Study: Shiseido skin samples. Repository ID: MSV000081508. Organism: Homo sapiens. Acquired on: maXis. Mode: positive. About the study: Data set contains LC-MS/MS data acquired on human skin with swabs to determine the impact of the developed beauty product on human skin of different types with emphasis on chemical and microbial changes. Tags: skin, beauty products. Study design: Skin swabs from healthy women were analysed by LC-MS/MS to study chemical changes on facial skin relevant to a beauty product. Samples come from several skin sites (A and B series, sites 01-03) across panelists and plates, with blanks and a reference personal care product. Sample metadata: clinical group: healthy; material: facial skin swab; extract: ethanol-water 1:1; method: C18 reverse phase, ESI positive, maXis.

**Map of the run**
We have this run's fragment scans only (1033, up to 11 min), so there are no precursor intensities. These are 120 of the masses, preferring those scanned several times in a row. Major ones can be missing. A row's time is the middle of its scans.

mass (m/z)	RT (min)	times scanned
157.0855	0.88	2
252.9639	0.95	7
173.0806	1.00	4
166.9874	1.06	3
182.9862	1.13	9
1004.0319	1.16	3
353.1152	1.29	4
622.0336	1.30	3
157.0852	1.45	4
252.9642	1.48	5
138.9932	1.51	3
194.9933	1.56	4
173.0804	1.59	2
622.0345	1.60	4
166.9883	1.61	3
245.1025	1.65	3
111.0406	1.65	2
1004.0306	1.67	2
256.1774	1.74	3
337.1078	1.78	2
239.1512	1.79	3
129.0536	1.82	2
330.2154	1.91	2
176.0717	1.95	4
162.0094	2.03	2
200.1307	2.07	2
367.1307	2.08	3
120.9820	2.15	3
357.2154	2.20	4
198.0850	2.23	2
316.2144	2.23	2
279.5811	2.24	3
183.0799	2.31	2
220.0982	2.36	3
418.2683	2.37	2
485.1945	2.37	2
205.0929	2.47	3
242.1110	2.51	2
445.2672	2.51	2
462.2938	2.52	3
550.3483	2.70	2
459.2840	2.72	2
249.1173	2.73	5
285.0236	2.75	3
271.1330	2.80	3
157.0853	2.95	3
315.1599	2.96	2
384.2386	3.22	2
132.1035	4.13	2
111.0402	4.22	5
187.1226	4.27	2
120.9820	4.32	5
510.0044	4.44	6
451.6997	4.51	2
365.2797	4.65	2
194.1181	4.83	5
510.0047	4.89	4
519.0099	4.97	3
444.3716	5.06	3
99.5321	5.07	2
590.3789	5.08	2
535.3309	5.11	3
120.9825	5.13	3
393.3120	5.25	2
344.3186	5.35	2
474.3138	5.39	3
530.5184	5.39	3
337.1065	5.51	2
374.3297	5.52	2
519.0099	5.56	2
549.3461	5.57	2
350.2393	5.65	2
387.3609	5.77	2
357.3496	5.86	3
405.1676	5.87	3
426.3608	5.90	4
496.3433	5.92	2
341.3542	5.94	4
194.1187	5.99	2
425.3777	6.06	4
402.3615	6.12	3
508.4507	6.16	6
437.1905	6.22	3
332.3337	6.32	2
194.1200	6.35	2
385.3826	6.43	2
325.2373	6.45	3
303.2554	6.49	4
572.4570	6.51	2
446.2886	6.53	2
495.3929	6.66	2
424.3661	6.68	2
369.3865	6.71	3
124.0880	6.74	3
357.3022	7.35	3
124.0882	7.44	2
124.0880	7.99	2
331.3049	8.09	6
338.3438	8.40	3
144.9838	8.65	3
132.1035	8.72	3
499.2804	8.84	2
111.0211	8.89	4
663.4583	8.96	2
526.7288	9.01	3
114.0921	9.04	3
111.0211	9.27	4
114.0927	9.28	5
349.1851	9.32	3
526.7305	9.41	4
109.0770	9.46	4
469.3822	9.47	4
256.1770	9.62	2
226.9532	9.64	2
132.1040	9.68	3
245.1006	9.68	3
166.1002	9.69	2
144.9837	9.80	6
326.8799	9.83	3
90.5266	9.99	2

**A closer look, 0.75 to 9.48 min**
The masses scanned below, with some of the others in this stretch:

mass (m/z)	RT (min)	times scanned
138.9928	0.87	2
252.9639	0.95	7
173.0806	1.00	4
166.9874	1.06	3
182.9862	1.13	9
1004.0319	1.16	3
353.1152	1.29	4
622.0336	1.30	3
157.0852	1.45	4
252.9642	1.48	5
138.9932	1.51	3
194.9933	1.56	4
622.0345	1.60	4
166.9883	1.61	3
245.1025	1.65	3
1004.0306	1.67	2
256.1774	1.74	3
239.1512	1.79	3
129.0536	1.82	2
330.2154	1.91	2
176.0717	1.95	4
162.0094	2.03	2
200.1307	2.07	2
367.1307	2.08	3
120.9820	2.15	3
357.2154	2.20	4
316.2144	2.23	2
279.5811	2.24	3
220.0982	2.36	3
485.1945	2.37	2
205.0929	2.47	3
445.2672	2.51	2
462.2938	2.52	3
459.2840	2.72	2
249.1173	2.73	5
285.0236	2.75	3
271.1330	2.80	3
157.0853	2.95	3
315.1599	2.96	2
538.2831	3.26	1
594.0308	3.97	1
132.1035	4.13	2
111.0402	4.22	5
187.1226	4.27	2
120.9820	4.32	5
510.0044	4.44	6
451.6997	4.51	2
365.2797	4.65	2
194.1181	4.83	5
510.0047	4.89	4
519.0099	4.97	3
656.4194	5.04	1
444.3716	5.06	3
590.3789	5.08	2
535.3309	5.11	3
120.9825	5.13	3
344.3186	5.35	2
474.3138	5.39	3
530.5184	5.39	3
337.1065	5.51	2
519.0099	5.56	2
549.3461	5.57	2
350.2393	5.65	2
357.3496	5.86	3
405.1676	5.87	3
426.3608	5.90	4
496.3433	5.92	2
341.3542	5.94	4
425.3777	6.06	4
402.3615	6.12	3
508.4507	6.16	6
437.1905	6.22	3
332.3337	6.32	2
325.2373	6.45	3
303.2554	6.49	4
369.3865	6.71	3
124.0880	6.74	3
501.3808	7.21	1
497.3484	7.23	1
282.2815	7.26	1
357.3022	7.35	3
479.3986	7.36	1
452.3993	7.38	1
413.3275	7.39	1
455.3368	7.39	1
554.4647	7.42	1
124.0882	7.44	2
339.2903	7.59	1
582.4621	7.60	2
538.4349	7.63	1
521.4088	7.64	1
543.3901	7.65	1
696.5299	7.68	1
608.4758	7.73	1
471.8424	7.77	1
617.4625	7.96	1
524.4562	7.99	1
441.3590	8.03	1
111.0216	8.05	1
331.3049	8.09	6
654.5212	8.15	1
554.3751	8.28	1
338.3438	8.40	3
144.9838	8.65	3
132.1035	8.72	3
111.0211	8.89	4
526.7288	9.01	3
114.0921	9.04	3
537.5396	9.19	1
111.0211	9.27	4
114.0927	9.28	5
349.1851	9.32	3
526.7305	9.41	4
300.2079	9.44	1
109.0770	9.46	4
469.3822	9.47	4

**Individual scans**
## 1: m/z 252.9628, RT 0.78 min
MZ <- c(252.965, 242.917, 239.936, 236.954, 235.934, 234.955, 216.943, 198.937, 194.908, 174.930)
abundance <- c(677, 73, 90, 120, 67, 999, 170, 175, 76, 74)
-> Likely inorganic or metal-containing ion.

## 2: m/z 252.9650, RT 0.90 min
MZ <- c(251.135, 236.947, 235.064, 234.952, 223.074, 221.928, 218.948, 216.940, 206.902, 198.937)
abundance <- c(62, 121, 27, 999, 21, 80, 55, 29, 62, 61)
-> Likely inorganic or metal-containing ion.

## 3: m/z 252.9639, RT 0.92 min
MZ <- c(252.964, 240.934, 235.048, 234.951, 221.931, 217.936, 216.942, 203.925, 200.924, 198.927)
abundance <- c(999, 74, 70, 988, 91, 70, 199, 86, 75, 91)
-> Likely inorganic or metal-containing ion.

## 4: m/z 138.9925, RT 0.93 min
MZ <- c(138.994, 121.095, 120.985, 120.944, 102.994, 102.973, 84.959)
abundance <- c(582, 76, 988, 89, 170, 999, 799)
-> Reads as calcium adduct ion (CaCH7O5+).

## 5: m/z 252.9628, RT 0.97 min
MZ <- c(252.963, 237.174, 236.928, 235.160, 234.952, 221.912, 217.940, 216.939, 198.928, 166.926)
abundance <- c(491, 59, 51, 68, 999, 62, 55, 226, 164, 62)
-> Likely inorganic or metal-containing ion.

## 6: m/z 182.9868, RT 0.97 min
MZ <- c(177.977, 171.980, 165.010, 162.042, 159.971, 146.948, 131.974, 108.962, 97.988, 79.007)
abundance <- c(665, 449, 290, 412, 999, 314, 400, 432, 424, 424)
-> Likely inorganic or metal-containing ion. A better scan would help confirm this.

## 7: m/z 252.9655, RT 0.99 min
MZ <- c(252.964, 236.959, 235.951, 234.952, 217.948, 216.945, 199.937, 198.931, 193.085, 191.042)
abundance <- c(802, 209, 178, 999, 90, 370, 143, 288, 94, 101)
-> Likely inorganic or metal-containing ion.

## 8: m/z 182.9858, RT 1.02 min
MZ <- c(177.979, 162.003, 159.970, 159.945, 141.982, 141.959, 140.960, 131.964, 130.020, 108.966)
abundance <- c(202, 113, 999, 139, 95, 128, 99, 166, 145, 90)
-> Likely inorganic or metal-containing ion. A better scan would help confirm this.

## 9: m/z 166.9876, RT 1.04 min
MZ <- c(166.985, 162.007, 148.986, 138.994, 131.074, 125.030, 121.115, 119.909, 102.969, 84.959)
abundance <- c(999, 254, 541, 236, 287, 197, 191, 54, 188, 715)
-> Likely inorganic or metal-containing ion. A better scan would help confirm this.

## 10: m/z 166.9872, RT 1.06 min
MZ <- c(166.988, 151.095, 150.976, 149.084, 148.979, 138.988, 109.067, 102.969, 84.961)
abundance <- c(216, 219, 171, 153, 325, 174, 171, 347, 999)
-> Likely inorganic or metal-containing ion.

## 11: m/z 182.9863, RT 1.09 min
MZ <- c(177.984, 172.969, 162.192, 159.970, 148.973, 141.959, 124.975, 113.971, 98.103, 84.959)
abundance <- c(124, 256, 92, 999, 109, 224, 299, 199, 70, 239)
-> Likely inorganic or metal-containing ion. A better scan would help confirm this.

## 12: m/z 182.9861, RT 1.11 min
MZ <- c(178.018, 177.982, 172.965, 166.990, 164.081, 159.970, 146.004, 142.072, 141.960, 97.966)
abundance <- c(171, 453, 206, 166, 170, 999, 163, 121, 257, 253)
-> Likely inorganic or metal-containing ion.

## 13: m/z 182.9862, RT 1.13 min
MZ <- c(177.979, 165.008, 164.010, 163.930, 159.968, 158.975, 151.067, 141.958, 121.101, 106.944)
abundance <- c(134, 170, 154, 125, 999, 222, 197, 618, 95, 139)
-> Likely inorganic or metal-containing ion.

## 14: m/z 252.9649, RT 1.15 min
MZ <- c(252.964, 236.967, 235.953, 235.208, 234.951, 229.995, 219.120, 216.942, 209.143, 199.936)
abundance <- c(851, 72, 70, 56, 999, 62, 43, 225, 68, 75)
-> Likely inorganic or metal-containing ion.

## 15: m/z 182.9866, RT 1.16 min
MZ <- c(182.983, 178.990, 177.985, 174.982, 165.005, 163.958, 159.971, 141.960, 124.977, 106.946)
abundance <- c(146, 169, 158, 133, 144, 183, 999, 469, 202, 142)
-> Tentative composition C9H4NaOS+. A better scan would help confirm this. Some main peaks are unassigned, so the spectrum may be mixed.

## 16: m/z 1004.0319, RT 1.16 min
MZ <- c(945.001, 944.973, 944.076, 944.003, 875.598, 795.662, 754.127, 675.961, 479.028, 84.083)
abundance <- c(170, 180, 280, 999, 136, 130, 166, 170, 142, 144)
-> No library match. Formula: undetermined. Neutral losses: C2H4O2 to 944.003. Small ions: 84.083 C5H10N+.

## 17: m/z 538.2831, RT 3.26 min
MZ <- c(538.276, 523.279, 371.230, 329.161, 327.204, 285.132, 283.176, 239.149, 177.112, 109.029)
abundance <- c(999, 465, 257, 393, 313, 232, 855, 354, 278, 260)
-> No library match. Ranked ion formulas (unconfirmed): C24H44NO12+ 0.18.

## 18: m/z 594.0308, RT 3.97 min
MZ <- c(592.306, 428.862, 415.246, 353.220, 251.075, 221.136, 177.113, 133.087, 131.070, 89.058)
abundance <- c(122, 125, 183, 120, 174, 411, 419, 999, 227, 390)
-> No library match. Formula: undetermined. Small ions: 89.058 C4H9O2+. Commonly read as 89.058 (polyethylene glycol unit), though other structures fit.

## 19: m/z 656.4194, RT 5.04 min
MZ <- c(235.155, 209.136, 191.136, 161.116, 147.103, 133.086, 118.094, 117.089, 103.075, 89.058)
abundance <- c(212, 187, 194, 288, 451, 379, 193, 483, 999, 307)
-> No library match. Formula: undetermined. Small ions: 89.058 C4H9O2+. Commonly read as 89.058 (polyethylene glycol unit), though other structures fit.

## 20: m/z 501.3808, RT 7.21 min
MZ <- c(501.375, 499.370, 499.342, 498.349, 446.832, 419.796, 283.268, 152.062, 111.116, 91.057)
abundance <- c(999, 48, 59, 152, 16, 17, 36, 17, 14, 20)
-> Tentative composition C26H54NaO7+. This ion alone may not settle the call.

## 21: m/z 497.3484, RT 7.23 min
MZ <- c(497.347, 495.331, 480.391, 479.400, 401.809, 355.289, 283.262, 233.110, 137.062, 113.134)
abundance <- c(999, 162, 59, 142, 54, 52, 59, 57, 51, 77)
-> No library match. Formula: undetermined. Small ions: 113.134 C8H17+.

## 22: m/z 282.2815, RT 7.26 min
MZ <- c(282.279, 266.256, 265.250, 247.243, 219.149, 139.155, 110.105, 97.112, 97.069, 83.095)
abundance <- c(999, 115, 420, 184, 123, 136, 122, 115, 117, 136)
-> Tentative composition C18H36NO+.

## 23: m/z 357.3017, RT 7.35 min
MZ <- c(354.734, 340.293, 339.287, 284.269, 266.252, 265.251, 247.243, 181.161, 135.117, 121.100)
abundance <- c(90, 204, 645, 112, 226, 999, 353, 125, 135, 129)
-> Likely formula C21H40O4 ([M+H]+, ion C21H41O4+).
Fragment ions:
121.100 C9H13+
135.117 C10H15+
181.161 C12H21O+
247.243 C18H31+
265.251 C18H33O+ (C3H8O3 lost)
339.287 C21H39O3+ (H2O lost)

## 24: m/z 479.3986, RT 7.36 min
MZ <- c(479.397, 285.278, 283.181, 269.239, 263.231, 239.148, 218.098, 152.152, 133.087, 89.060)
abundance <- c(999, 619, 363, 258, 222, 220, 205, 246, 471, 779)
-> Tentative composition C26H55O7+. A better scan would help confirm this.

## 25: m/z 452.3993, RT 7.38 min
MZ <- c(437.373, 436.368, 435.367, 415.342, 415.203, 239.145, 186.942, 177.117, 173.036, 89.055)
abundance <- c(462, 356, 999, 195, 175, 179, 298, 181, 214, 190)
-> Ion formula C24H54NO6+; adduct and structure open. A better scan would help confirm this.

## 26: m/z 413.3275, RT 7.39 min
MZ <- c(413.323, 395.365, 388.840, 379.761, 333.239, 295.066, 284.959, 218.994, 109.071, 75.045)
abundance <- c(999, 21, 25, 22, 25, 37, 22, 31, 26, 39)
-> Tentative composition C22H46NaO5+. This ion alone may not settle the call.

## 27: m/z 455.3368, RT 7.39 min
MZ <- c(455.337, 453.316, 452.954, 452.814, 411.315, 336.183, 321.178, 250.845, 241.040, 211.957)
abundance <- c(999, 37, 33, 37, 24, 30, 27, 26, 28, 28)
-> Ion formula C24H48NaO6+; adduct and structure open. This ion alone may not settle the call.

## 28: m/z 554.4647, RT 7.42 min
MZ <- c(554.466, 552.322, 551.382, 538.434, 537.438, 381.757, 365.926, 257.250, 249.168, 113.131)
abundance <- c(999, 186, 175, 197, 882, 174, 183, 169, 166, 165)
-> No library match. Formula: undetermined. Neutral losses: NH3 to 537.438. Small ions: 113.131 C8H17+.

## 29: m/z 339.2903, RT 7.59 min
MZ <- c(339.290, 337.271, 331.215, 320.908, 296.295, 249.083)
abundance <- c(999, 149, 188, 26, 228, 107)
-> Tentative composition C19H40NaO3+. This ion alone may not settle the call.

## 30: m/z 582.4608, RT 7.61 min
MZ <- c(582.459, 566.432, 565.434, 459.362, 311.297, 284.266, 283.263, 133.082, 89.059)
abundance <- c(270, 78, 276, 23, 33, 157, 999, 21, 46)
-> Likely CCCCCCCCCCCCCCCC(=O)OCCOCCOCCOCCOCCOCCOCCO or a close isomer (C30H60O9, [M+NH4]+). Likely class: Fatty Acyls.
Fragment ions:
89.059 C4H9O2+
283.263 C18H35O2+
565.434 C30H61O9+ (NH3 lost)
566.432 C29H60NO9+ (CH4 lost)
582.459 C30H64NO9+ (precursor)

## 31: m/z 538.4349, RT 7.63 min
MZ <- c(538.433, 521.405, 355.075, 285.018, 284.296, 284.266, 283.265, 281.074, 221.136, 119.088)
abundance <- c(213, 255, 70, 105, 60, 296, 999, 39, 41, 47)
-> Tentatively CCCCCCCCCCCCCCCC(=O)OCCOCCOCCOCCOCCOCCO or a related isomer (C28H56O8, [M+NH4]+). Likely class: Fatty Acyls.
Fragment ions:
283.265 C18H35O2+
284.296 C18H38NO+
521.405 C28H57O8+ (NH3 lost)
538.433 C28H60NO8+ (precursor)

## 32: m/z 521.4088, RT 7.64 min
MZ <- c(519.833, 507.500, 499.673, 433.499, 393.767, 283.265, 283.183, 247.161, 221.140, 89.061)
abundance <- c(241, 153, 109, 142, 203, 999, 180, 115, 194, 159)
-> Elutes with scan 31, and together they fit one molecule, C28H56O8, as [M+NH4]+ there and [M+H]+ here. That would make the ion C28H57O8+.

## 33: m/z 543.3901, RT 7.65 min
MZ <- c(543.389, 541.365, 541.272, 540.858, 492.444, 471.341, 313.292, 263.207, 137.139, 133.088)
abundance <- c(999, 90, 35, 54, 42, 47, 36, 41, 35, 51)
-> Comes out with scan 31, and the two masses fit one molecule, C28H56O8, as [M+NH4]+ there and [M+Na]+ here. So this ion is probably C28H56NaO8+.

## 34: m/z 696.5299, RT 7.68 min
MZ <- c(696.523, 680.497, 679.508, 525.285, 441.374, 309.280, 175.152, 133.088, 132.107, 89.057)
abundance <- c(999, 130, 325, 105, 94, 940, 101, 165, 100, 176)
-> Tentatively CCCCCCCCC=CCCCCCCCC(=O)OCCOCCOCCOCCOCCOCCOCCOCCOCCO or a related isomer (C36H70O11, [M+NH4]+). A better scan would help confirm this.
Fragment ions:
133.088 C6H13O3+
309.280 C20H37O2+
679.508 C36H71O11+ (NH3 lost)
680.497 C35H70NO11+ (CH4 lost)
696.523 C36H74NO11+ (precursor)

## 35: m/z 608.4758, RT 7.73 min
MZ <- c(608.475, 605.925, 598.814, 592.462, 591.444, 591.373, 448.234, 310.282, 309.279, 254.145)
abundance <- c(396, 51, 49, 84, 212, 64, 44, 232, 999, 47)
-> Likely formula C32H62O9 ([M+NH4]+, ion C32H66NO9+). Likely class: Fatty Acyls. A better scan would help confirm this.
Possible structures for C32H62O9 [M+NH4]+ (probability):
CCCCCCCCC=CCCCCCCCC(=O)OCCOCCOCCOCCOCCOCCOCCO (in silico): 0.14
not listed: 0.86
Fragment ions:
309.279 C20H37O2+
591.444 C32H63O9+ (NH3 lost)
608.475 C32H66NO9+ (precursor)

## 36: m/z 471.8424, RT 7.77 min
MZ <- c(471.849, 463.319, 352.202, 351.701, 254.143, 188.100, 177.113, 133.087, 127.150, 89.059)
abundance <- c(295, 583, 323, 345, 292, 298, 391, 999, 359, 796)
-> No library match. Formula: undetermined. Small ions: 127.150 C9H19+, 89.059 C4H9O2+. Commonly read as 89.059 (polyethylene glycol unit), though other structures fit.

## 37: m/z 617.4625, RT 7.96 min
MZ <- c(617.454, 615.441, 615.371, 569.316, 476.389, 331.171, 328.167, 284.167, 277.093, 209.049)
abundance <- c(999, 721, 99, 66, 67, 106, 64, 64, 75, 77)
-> Tentative composition C32H66NaO9+. This ion alone may not settle the call.

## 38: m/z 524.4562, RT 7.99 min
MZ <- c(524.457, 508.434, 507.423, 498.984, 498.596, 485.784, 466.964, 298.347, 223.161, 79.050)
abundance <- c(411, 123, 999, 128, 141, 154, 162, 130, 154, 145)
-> Tentative composition C28H62NO7+. A better scan would help confirm this.

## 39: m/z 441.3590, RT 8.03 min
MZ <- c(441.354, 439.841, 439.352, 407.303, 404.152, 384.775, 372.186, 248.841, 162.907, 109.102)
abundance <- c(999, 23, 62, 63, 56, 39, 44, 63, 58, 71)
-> Tentative composition C24H50NaO5+. This ion alone may not settle the call.

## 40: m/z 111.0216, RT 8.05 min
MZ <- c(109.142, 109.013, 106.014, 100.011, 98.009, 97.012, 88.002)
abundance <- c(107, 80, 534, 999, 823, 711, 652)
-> Tentative composition C2H8O3P+. A better scan would help confirm this. Some main peaks are unassigned, so the spectrum may be mixed.

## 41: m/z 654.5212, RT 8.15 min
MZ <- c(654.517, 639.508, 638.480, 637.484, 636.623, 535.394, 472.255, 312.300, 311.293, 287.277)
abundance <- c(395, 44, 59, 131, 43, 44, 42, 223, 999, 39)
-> Tentatively CCCCCCCCCCCCCCCCCC(=O)OCCOCCOCCOCCOCCOCCOCCOCCO or a related isomer (C34H68O10, [M+NH4]+). Likely class: Fatty Acyls.
Fragment ions:
311.293 C20H39O2+
637.484 C34H69O10+ (NH3 lost)
638.480 C33H68NO10+ (CH4 lost)
654.517 C34H72NO10+ (precursor)

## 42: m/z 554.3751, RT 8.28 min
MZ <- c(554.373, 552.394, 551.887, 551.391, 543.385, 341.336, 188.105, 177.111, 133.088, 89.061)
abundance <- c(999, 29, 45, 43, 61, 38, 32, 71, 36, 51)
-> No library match. Formula: undetermined. Small ions: 89.061 C4H9O2+. Commonly read as 89.061 (polyethylene glycol unit), though other structures fit.

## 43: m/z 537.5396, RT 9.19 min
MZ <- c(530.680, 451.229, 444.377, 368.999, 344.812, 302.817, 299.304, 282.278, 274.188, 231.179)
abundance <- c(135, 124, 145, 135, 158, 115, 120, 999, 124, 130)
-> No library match. Ranked ion formulas (unconfirmed): C34H69N2O2+ 0.10.

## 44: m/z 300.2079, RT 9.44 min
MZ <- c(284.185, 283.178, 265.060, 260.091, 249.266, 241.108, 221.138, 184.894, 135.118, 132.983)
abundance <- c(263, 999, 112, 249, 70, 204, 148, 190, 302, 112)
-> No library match. Ranked ion formulas (unconfirmed): C18H26N3O+ 0.62. If right, neutral C18H25N3O, [M+H]+. Assuming C18H26N3O+: fragments: 283.178 C18H23N2O+, 135.118 C10H15+.

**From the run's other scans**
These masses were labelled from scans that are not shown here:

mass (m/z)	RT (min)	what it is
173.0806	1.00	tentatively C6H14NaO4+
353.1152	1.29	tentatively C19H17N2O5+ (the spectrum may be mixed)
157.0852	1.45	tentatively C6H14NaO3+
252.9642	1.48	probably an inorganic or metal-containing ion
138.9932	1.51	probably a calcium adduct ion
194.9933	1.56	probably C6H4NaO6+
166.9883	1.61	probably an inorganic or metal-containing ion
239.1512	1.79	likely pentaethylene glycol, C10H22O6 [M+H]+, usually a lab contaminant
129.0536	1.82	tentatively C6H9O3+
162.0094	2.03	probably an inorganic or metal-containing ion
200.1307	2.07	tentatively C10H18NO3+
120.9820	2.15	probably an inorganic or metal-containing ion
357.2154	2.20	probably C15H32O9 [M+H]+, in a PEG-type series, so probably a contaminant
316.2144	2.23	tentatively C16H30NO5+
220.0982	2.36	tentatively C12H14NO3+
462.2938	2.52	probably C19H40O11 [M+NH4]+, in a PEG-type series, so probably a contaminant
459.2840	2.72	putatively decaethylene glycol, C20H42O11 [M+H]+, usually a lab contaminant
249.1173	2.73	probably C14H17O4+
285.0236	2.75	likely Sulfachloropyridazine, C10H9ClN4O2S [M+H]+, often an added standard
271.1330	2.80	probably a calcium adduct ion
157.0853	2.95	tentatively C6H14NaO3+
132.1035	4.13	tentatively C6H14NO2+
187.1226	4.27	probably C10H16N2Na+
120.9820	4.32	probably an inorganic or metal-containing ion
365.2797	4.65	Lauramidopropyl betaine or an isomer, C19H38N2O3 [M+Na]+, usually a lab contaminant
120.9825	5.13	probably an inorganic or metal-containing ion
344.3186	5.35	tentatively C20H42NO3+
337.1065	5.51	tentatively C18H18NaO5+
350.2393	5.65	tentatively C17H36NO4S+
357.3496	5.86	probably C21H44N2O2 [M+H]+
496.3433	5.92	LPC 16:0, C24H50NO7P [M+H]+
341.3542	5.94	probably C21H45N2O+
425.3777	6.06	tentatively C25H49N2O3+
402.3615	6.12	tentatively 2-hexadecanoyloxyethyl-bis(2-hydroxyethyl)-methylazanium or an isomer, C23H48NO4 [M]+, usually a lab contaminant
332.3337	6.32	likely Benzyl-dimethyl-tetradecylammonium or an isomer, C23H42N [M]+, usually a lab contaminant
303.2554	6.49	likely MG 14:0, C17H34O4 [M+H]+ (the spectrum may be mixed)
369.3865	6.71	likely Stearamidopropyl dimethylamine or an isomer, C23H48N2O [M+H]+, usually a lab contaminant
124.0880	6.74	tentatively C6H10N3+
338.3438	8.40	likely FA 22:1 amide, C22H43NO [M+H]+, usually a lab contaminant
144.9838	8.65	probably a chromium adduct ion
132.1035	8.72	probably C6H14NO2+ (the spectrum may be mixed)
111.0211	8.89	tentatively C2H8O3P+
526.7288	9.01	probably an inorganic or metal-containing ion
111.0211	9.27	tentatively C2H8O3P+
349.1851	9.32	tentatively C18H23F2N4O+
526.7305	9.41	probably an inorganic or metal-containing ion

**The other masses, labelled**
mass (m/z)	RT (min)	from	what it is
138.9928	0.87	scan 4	probably a calcium adduct ion
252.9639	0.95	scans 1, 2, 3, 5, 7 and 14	probably an inorganic or metal-containing ion
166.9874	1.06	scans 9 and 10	probably an inorganic or metal-containing ion
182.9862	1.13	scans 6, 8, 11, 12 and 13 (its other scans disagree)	probably an inorganic or metal-containing ion
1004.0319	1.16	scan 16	unknown
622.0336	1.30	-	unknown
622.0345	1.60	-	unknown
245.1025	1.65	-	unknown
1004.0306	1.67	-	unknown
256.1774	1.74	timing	probably [M+NH4]+ of the molecule that gives 239.1512 (likely pentaethylene glycol), usually a lab contaminant
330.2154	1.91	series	likely an ethoxylated polymer, in a series 44.026 Da apart in neutral mass
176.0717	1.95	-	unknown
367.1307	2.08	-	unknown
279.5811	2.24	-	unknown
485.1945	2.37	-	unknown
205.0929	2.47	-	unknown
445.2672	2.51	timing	probably [M+H]+ of the molecule that gives 462.2938 (C19H40O11), in a PEG-type series, so probably a contaminant
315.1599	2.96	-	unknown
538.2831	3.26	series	likely an ethoxylated polymer, in a series 44.026 Da apart in neutral mass
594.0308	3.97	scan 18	unknown
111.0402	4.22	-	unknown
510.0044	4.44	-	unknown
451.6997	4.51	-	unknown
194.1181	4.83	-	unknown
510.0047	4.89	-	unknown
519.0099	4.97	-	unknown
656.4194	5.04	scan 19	unknown
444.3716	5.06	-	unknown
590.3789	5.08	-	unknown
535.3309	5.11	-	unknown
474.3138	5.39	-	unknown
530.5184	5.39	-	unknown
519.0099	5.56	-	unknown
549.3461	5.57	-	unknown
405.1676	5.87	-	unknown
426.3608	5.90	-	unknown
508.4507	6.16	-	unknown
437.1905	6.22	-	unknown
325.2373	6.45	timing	probably [M+Na]+ of the molecule that gives 303.2554 (likely MG 14:0)
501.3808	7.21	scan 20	tentatively C26H54NaO7+
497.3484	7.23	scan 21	unknown
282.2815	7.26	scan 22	tentatively C18H36NO+
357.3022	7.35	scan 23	probably C21H40O4 [M+H]+
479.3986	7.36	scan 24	tentatively C26H55O7+
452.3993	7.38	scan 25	probably C24H54NO6+
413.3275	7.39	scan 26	tentatively C22H46NaO5+
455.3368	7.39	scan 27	probably C24H48NaO6+
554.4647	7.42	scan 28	unknown
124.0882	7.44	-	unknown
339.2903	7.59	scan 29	tentatively C19H40NaO3+
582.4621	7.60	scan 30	likely CCCCCCCCCCCCCCCC(=O)OCCOCCOCCOCCOCCOCCOCCO or an isomer, C30H60O9 [M+NH4]+, usually a lab contaminant
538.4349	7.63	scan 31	tentatively CCCCCCCCCCCCCCCC(=O)OCCOCCOCCOCCOCCOCCO or an isomer, C28H56O8 [M+NH4]+, usually a lab contaminant
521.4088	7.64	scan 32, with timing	probably [M+H]+ of the molecule that gives 538.4349 (tentatively CCCCCCCCCCCCCCCC(=O)OCCOCCOCCOCCOCCOCCO or an isomer), usually a lab contaminant
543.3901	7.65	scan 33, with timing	probably [M+Na]+ of the molecule that gives 538.4349 (tentatively CCCCCCCCCCCCCCCC(=O)OCCOCCOCCOCCOCCOCCO or an isomer), usually a lab contaminant
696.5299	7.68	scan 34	tentatively CCCCCCCCC=CCCCCCCCC(=O)OCCOCCOCCOCCOCCOCCOCCOCCOCCO or an isomer, C36H70O11 [M+NH4]+, usually a lab contaminant
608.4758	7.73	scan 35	probably C32H62O9 [M+NH4]+
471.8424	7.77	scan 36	unknown
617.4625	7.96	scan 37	tentatively C32H66NaO9+
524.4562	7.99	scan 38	tentatively C28H62NO7+
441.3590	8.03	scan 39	tentatively C24H50NaO5+
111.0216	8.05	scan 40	tentatively C2H8O3P+ (the spectrum may be mixed)
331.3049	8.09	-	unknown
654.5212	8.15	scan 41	tentatively CCCCCCCCCCCCCCCCCC(=O)OCCOCCOCCOCCOCCOCCOCCOCCO or an isomer, C34H68O10 [M+NH4]+, usually a lab contaminant
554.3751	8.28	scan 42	unknown
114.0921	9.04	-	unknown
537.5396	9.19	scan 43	unknown
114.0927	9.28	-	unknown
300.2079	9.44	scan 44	unknown
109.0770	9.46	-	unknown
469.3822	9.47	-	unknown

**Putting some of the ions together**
- At 1.79 min, 2 masses probably come from one molecule, likely pentaethylene glycol (C10H22O6), usually a lab contaminant: 239.1512 [M+H]+ and 256.1774 [M+NH4]+.
- At 2.52 min, 2 masses probably come from one molecule, C19H40O11, in a PEG-type series, so probably a contaminant: 462.2938 [M+NH4]+ and 445.2672 [M+H]+.
- At 6.49 min, 2 masses probably come from one molecule, likely MG 14:0 (C17H34O4): 303.2554 [M+H]+ and 325.2373 [M+Na]+.
- At 7.63 min, 3 masses probably come from one molecule, tentatively CCCCCCCCCCCCCCCC(=O)OCCOCCOCCOCCOCCOCCO or an isomer (C28H56O8), usually a lab contaminant: 538.4349 [M+NH4]+, 521.4088 [M+H]+ and 543.3901 [M+Na]+.